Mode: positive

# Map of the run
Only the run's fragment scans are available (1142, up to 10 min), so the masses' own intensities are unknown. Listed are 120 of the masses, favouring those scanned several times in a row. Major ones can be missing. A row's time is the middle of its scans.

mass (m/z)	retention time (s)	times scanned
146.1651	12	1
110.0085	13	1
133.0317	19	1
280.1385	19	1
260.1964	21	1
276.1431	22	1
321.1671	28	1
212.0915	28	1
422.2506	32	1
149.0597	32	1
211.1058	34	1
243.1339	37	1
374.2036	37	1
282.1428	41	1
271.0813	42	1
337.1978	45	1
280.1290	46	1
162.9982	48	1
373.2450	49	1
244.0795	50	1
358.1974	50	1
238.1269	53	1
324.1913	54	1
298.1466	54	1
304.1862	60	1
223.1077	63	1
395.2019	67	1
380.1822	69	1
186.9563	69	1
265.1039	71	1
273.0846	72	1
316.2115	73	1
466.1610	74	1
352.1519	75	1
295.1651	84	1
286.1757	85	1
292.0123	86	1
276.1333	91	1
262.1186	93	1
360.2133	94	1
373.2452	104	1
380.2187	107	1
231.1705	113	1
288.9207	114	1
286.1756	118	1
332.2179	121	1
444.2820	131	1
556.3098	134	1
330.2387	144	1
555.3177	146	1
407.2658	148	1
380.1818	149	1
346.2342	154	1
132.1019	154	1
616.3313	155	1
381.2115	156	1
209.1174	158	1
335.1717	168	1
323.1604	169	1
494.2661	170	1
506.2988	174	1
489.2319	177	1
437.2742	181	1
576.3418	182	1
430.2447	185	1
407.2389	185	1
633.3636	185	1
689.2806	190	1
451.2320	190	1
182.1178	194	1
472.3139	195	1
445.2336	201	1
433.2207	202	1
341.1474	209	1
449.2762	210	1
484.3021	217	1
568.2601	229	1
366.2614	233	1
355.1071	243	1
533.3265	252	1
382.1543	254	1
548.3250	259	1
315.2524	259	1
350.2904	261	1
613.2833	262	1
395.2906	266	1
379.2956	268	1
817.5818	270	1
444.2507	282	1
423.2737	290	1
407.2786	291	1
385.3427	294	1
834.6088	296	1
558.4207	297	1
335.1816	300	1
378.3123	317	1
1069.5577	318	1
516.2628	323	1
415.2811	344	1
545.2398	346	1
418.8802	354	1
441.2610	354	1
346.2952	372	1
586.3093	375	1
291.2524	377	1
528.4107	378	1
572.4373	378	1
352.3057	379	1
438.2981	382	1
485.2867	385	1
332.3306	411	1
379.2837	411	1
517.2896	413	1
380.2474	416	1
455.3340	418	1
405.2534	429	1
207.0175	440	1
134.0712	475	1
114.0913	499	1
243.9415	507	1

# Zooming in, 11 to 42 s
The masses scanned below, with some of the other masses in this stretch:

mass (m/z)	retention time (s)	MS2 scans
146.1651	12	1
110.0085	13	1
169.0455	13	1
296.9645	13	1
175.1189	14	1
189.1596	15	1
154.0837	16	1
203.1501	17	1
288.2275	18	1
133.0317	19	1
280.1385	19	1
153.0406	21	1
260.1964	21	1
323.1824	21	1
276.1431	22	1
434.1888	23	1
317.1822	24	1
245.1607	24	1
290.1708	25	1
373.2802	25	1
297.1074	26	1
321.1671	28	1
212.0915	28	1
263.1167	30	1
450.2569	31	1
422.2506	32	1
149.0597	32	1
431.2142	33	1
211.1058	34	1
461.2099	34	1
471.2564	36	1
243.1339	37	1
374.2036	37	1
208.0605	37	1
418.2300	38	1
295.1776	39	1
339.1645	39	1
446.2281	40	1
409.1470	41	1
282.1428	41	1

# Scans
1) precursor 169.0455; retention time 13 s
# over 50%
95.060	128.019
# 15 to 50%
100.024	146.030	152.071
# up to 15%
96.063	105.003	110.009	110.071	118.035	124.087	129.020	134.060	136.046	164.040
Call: Reads as magnesium adduct ion (MgC5H9N2O3+). A better scan would help confirm this. Confidence 0.91.

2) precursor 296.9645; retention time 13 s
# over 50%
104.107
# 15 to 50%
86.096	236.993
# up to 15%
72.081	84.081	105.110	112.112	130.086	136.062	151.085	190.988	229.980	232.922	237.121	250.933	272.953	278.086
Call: Likely inorganic or metal-containing ion. A better scan would help confirm this. Confidence 0.78.

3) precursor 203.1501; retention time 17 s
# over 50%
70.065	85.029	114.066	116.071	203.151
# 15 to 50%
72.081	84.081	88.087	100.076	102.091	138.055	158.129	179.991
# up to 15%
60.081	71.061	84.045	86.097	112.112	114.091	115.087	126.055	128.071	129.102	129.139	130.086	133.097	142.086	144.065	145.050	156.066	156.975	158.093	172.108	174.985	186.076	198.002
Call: Ion C8H19N4O2+, likely [M+H]+ of C8H18N4O2; structure open. Confidence 0.74. Class: Carboxylic acids and derivatives.
Possible structures for C8H18N4O2 [M+H]+ (probability): Symmetric dimethylarginine, CN=C(NC)NCCCC(N)C(=O)O (11%) | other (89%)
Peak formulas, by exact mass: 60.081: C3H10N+ | 70.065: C4H8N+ | 71.061: C3H7N2+ | 72.081: C4H10N+ | 84.045: C4H6NO+ | 84.081: C5H10N+ | 85.029: C4H5O2+ | 86.097: C5H12N+ | 88.087: C3H10N3+ | 100.076: C5H10NO+ | 102.091: C5H12NO+ | 112.112: C7H14N+ | 114.066: C4H8N3O+ | 114.091: C6H12NO+ | 115.087: C5H11N2O+ | 116.071: C5H10NO2+ | 128.071: C6H10NO2+ | 129.102: C6H13N2O+ | 129.139: C7H17N2+ | 130.086: C6H12NO2+ | 133.097: C5H13N2O2+ | 142.086: C7H12NO2+ | 158.093: C6H12N3O2+ | 158.129: C7H16N3O+ | 172.108: C7H14N3O2+ | 203.151: C8H19N4O2+ (precursor)

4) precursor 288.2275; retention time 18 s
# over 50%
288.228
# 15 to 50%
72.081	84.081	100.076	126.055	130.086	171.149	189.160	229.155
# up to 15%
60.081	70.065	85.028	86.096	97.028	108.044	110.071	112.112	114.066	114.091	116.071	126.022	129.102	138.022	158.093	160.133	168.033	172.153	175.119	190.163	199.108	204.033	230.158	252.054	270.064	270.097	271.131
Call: Best ion formula, uncertain: C14H30N3O3+. Confidence 0.58.
Peak formulas, by exact mass: 60.081: C3H10N+ | 70.065: C4H8N+ | 72.081: C4H10N+ | 84.081: C5H10N+ | 85.028: C4H5O2+ | 86.096: C5H12N+ | 97.028: C5H5O2+ | 100.076: C5H10NO+ | 108.044: C6H6NO+ | 110.071: C5H8N3+ | 112.112: C7H14N+ | 114.066: C4H8N3O+ | 114.091: C6H12NO+ | 116.071: C5H10NO2+ | 126.055: C6H8NO2+ | 129.102: C6H13N2O+ | 130.086: C6H12NO2+ | 158.093: C6H12N3O2+ | 160.133: C8H18NO2+ | 171.149: C9H19N2O+ | 189.160: C9H21N2O2+ | 229.155: C11H21N2O3+ | 288.228: C14H30N3O3+ (precursor)

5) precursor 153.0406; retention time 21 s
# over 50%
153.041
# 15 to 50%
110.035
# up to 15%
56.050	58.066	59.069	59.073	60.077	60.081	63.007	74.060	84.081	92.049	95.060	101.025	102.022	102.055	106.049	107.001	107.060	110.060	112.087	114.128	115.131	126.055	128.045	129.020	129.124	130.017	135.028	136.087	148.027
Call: Ion C5H5N4O2+, likely [M+H]+ of C5H4N4O2; structure open.

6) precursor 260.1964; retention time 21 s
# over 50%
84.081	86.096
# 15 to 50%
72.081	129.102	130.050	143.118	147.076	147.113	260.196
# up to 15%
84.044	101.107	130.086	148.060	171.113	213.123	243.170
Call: Ion C12H26N3O3+, likely [M+H]+ of C12H25N3O3; structure open. Confidence 0.97. Class: Carboxylic acids and derivatives.
Possible structures for C12H25N3O3 [M+H]+ (probability): Lysyl-Isoleucine, CCC(C)C(NC(=O)C(N)CCCCN)C(=O)O (9%) | isoleucyl-lysine, CCC(C)C(N)C(=O)NC(CCCCN)C(=O)O (5%) | H-Lys-Leu-OH, CC(C)CC(NC(=O)C(N)CCCCN)C(=O)O (5%) | 6-amino-2-(2-aminohexanoylamino)hexanoic acid, CCCCC(N)C(=O)NC(CCCCN)C(=O)O (3%) | other (78%)
Peak formulas, by exact mass: 72.081: C4H10N+ | 84.044: C4H6NO+ | 84.081: C5H10N+ | 86.096: C5H12N+ | 101.107: C5H13N2+ | 129.102: C6H13N2O+ | 130.050: C5H8NO3+ | 130.086: C6H12NO2+ | 143.118: C7H15N2O+ | 147.076: C5H11N2O3+ | 147.113: C6H15N2O2+ | 171.113: C8H15N2O2+ | 243.170: C12H23N2O3+ | 260.196: C12H26N3O3+ (precursor)

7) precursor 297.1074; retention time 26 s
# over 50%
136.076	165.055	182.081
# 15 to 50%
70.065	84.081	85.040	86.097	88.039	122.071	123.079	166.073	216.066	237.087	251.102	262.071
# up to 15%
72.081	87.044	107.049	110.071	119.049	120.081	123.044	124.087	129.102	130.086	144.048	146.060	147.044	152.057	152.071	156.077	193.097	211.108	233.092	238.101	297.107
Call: [M+H]+ of C13H16N2O6; probably Aspartyltyrosine, NC(CC(=O)O)C(=O)NC(Cc1ccc(O)cc1)C(=O)O or a near isomer. Confidence 0.76.
Peak formulas, by exact mass: 70.065: C4H8N+ | 72.081: C4H10N+ | 84.081: C5H10N+ | 85.040: C3H5N2O+ | 86.097: C5H12N+ | 87.044: C4H7O2+ | 88.039: C3H6NO2+ | 107.049: C7H7O+ | 119.049: C8H7O+ | 120.081: C8H10N+ | 123.044: C7H7O2+ | 129.102: C6H13N2O+ | 130.086: C6H12NO2+ | 136.076: C8H10NO+ | 146.060: C9H8NO+ | 147.044: C9H7O2+ | 152.071: C8H10NO2+ | 165.055: C9H9O3+ | 182.081: C9H12NO3+ | 193.097: C10H13N2O2+ | 211.108: C10H15N2O3+ | 216.066: C12H10NO3+ | 233.092: C12H13N2O3+ | 237.087: C11H13N2O4+ | 251.102: C12H15N2O4+ | 262.071: C13H12NO5+ | 297.107: C13H17N2O6+ (precursor)

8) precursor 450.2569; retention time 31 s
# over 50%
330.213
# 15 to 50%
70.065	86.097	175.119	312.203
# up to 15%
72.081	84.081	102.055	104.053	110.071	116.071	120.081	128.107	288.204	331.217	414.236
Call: Ion C18H36N5O8+, likely [M+H]+ of C18H35N5O8; structure open. Confidence 0.75.
Peak formulas, by exact mass: 70.065: C4H8N+ | 72.081: C4H10N+ | 84.081: C5H10N+ | 86.097: C5H12N+ | 102.055: C4H8NO2+ | 110.071: C5H8N3+ | 116.071: C5H10NO2+ | 120.081: C8H10N+ | 128.107: C7H14NO+ | 175.119: C6H15N4O2+ | 288.204: C12H26N5O3+ | 330.213: C14H28N5O4+ | 414.236: C18H32N5O6+

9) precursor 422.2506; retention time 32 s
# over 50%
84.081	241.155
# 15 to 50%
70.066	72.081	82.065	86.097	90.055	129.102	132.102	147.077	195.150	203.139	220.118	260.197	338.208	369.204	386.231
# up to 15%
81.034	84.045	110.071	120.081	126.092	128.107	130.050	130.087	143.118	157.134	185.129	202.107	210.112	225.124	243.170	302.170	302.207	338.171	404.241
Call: Ion C18H36N3O8+, likely [M+H]+ of C18H35N3O8; structure open. Confidence 0.77. Class: Carboxylic acids and derivatives.
Peak formulas, by exact mass: 70.066: C4H8N+ | 72.081: C4H10N+ | 81.034: C5H5O+ | 82.065: C5H8N+ | 84.045: C4H6NO+ | 84.081: C5H10N+ | 86.097: C5H12N+ | 90.055: C3H8NO2+ | 110.071: C5H8N3+ | 120.081: C8H10N+ | 126.092: C7H12NO+ | 128.107: C7H14NO+ | 129.102: C6H13N2O+ | 130.050: C5H8NO3+ | 130.087: C6H12NO2+ | 132.102: C6H14NO2+ | 143.118: C7H15N2O+ | 147.077: C5H11N2O3+ | 157.134: C8H17N2O+ | 185.129: C9H17N2O2+ | 195.150: C11H19N2O+ | 202.107: C9H16NO4+ | 203.139: C9H19N2O3+ | 210.112: C11H16NO3+ | 220.118: C9H18NO5+ | 225.124: C11H17N2O3+ | 241.155: C12H21N2O3+ | 243.170: C12H23N2O3+ | 260.197: C12H26N3O3+ | 302.170: C13H24N3O5+ | 302.207: C14H28N3O4+ | 338.171: C16H24N3O5+ | 338.208: C17H28N3O4+ | 369.204: C18H29N2O6+ | 404.241: C18H34N3O7+

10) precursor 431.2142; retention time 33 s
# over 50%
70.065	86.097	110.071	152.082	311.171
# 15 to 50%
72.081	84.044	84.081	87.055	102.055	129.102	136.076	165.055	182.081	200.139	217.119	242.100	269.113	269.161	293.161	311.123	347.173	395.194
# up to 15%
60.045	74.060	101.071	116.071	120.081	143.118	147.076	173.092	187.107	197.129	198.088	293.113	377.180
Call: Ion C18H31N4O8+, likely [M+H]+ of C18H30N4O8; structure open. Confidence 0.71.
Possible structures for C18H30N4O8 [M+H]+ (probability): CC(C)CC(NC(=O)C(Cc1c[nH]cn1)NCC1(O)OC(CO)C(O)C1O)C(=O)O (in silico) (6%) | CC(C)CC(NC(=O)C(Cc1cnc[nH]1)NC1OC(CO)C(O)C(O)C1O)C(=O)O (5%) | CCC(C)C(NC(=O)C(Cc1c[nH]cn1)NCC1(O)OC(CO)C(O)C1O)C(=O)O (in silico) (3%) | other (86%)
Peak formulas, by exact mass: 60.045: C2H6NO+ | 70.065: C4H8N+ | 72.081: C4H10N+ | 74.060: C3H8NO+ | 84.044: C4H6NO+ | 84.081: C5H10N+ | 86.097: C5H12N+ | 87.055: C3H7N2O+ | 101.071: C4H9N2O+ | 102.055: C4H8NO2+ | 110.071: C5H8N3+ | 116.071: C5H10NO2+ | 120.081: C8H10N+ | 129.102: C6H13N2O+ | 136.076: C8H10NO+ | 143.118: C7H15N2O+ | 147.076: C5H11N2O3+ | 152.082: C7H10N3O+ | 165.055: C9H9O3+ | 173.092: C7H13N2O3+ | 182.081: C9H12NO3+ | 187.107: C8H15N2O3+ | 197.129: C10H17N2O2+ | 198.088: C8H12N3O3+ | 200.139: C9H18N3O2+ | 217.119: C9H17N2O4+ | 269.113: C12H17N2O5+ | 269.161: C12H21N4O3+ | 311.123: C14H19N2O6+ | 347.173: C17H23N4O4+ | 395.194: C18H27N4O6+

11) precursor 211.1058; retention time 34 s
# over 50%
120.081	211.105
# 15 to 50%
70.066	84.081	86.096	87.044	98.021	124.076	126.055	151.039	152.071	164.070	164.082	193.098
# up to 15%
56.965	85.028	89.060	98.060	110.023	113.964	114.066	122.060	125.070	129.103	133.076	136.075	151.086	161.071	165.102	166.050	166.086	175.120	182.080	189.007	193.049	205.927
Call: Best ion formula, uncertain: C8H16N2NaO3+. The call may need more than this one scan. Confidence 0.77.
Peak formulas, by exact mass: 70.066: C4H8N+ | 84.081: C5H10N+ | 85.028: C4H5O2+ | 86.096: C5H12N+ | 87.044: C4H7O2+ | 89.060: C4H9O2+ | 98.021: C2H5NNaO2+ | 98.060: C5H8NO+ | 110.023: C5H4NO2+ | 120.081: C8H10N+ | 122.060: C7H8NO+ | 124.076: C7H10NO+ | 126.055: C6H8NO2+ | 129.103: C6H13N2O+ | 133.076: C8H9N2+ | 136.075: C8H10NO+ | 151.086: C8H11N2O+ | 152.071: C8H10NO2+ | 211.105: C8H16N2NaO3+ (precursor)

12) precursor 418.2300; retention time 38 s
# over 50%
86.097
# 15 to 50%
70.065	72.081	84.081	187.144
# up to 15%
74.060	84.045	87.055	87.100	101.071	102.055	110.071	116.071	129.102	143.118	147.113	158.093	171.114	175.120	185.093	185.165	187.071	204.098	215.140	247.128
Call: Ion C17H32N5O7+, likely [M+H]+ of C17H31N5O7; structure open. Confidence 0.90. Class: Polypeptides. A better scan would help confirm this.
Possible structures for C17H31N5O7 [M+H]+ (probability): CC(C)CC(NC(=O)C(N)C(C)O)C(=O)NC(CC(N)=O)C(=O)NC(C)C(=O)O (in silico) (8%) | CCC(C)C(NC(=O)C(N)C(C)O)C(=O)NC(CC(N)=O)C(=O)NC(C)C(=O)O (in silico) (3%) | other (89%)
Peak formulas, by exact mass: 70.065: C4H8N+ | 72.081: C4H10N+ | 74.060: C3H8NO+ | 84.045: C4H6NO+ | 84.081: C5H10N+ | 86.097: C5H12N+ | 87.055: C3H7N2O+ | 101.071: C4H9N2O+ | 102.055: C4H8NO2+ | 110.071: C5H8N3+ | 116.071: C5H10NO2+ | 129.102: C6H13N2O+ | 143.118: C7H15N2O+ | 147.113: C6H15N2O2+ | 158.093: C6H12N3O2+ | 171.114: C8H15N2O2+ | 185.093: C8H13N2O3+ | 185.165: C10H21N2O+ | 187.071: C7H11N2O4+ | 187.144: C9H19N2O2+ | 204.098: C7H14N3O4+ | 215.140: C10H19N2O3+ | 247.128: C10H19N2O5+

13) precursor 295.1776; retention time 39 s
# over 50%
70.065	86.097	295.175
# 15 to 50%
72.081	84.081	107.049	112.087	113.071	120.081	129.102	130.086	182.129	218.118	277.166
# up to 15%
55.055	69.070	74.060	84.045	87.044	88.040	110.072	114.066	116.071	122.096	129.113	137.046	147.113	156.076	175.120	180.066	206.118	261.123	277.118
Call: Best ion formula, uncertain: C14H23N4O3+. Confidence 0.53.
Peak formulas, by exact mass: 55.055: C4H7+ | 69.070: C5H9+ | 70.065: C4H8N+ | 72.081: C4H10N+ | 74.060: C3H8NO+ | 84.045: C4H6NO+ | 84.081: C5H10N+ | 86.097: C5H12N+ | 87.044: C4H7O2+ | 88.040: C3H6NO2+ | 107.049: C7H7O+ | 110.072: C5H8N3+ | 112.087: C5H10N3+ | 113.071: C5H9N2O+ | 114.066: C4H8N3O+ | 120.081: C8H10N+ | 122.096: C8H12N+ | 129.102: C6H13N2O+ | 129.113: C5H13N4+ | 130.086: C6H12NO2+ | 137.046: C5H5N4O+ | 147.113: C6H15N2O2+ | 156.076: C6H10N3O2+ | 175.120: C6H15N4O2+ | 180.066: C9H10NO3+ | 182.129: C9H16N3O+ | 206.118: C12H16NO2+ | 218.118: C13H16NO2+ | 277.166: C14H21N4O2+ | 295.175: C14H23N4O3+ (precursor)

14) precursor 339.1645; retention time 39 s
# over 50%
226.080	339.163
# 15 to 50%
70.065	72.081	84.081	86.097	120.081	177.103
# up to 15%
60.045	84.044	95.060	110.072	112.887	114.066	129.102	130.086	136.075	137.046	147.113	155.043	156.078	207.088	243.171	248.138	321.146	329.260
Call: Best ion formula, uncertain: C13H24N4NaO5+. Confidence 0.53.
Peak formulas, by exact mass: 60.045: C2H6NO+ | 70.065: C4H8N+ | 72.081: C4H10N+ | 84.044: C4H6NO+ | 84.081: C5H10N+ | 86.097: C5H12N+ | 95.060: C5H7N2+ | 110.072: C5H8N3+ | 114.066: C4H8N3O+ | 120.081: C8H10N+ | 129.102: C6H13N2O+ | 130.086: C6H12NO2+ | 136.075: C8H10NO+ | 137.046: C5H5N4O+ | 147.113: C6H15N2O2+ | 155.043: C4H8N2NaO3+ | 177.103: C10H13N2O+ | 226.080: C7H13N3NaO4+ | 243.171: C12H23N2O3+ | 248.138: C11H19N3NaO2+ | 339.163: C13H24N4NaO5+ (precursor)

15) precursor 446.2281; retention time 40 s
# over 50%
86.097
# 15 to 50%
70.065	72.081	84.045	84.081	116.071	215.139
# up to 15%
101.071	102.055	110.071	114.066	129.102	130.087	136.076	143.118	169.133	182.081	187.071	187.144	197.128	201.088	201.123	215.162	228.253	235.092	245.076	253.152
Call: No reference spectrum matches. Ranked ion formulas (unconfirmed): C23H32N3O6+, score 0.31. Low-mass fragments fit 129.102 C6H13N2O+, 116.071 C5H10NO2+, 110.071 C5H8N3+, 102.055 C4H8NO2+, 86.097 C5H12N+, 84.081 C5H10N+, 84.045 C4H6NO+, 72.081 C4H10N+, 70.065 C4H8N+. Possible markers: 86.097 (leucine or isoleucine immonium), 84.081 (lysine or pipecolate immonium), 84.045 (glutamate or glutamine fragment).

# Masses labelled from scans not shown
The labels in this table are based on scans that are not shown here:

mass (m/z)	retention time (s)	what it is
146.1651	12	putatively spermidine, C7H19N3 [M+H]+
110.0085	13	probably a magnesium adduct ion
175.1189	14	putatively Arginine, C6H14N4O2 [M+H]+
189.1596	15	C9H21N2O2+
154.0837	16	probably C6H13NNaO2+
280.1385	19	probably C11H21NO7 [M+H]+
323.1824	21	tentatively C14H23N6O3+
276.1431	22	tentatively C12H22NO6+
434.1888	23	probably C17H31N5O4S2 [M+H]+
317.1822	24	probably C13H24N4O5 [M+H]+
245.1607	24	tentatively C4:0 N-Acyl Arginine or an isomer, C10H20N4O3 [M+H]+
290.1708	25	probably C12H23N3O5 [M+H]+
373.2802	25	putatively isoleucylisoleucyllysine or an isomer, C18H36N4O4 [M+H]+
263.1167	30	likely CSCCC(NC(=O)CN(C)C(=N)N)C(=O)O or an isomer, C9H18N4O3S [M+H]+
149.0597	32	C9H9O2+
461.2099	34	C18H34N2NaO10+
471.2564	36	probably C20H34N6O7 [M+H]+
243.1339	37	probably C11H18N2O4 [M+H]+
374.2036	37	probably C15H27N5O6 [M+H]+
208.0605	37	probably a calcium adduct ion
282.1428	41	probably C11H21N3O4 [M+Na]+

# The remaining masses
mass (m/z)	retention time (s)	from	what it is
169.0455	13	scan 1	probably a magnesium adduct ion
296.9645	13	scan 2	probably an inorganic or metal-containing ion
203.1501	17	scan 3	probably C8H18N4O2 [M+H]+
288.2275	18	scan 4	tentatively C14H30N3O3+
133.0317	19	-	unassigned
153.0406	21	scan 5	probably C5H4N4O2 [M+H]+
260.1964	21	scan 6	probably C12H25N3O3 [M+H]+
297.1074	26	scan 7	likely Aspartyltyrosine or an isomer, C13H16N2O6 [M+H]+
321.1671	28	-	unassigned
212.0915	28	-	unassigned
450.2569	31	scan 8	probably C18H35N5O8 [M+H]+
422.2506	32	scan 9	probably C18H35N3O8 [M+H]+
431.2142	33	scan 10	probably C18H30N4O8 [M+H]+
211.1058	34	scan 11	tentatively C8H16N2NaO3+
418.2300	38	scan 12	probably C17H31N5O7 [M+H]+
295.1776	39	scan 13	tentatively C14H23N4O3+
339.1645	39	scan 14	tentatively C13H24N4NaO5+
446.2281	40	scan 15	unassigned
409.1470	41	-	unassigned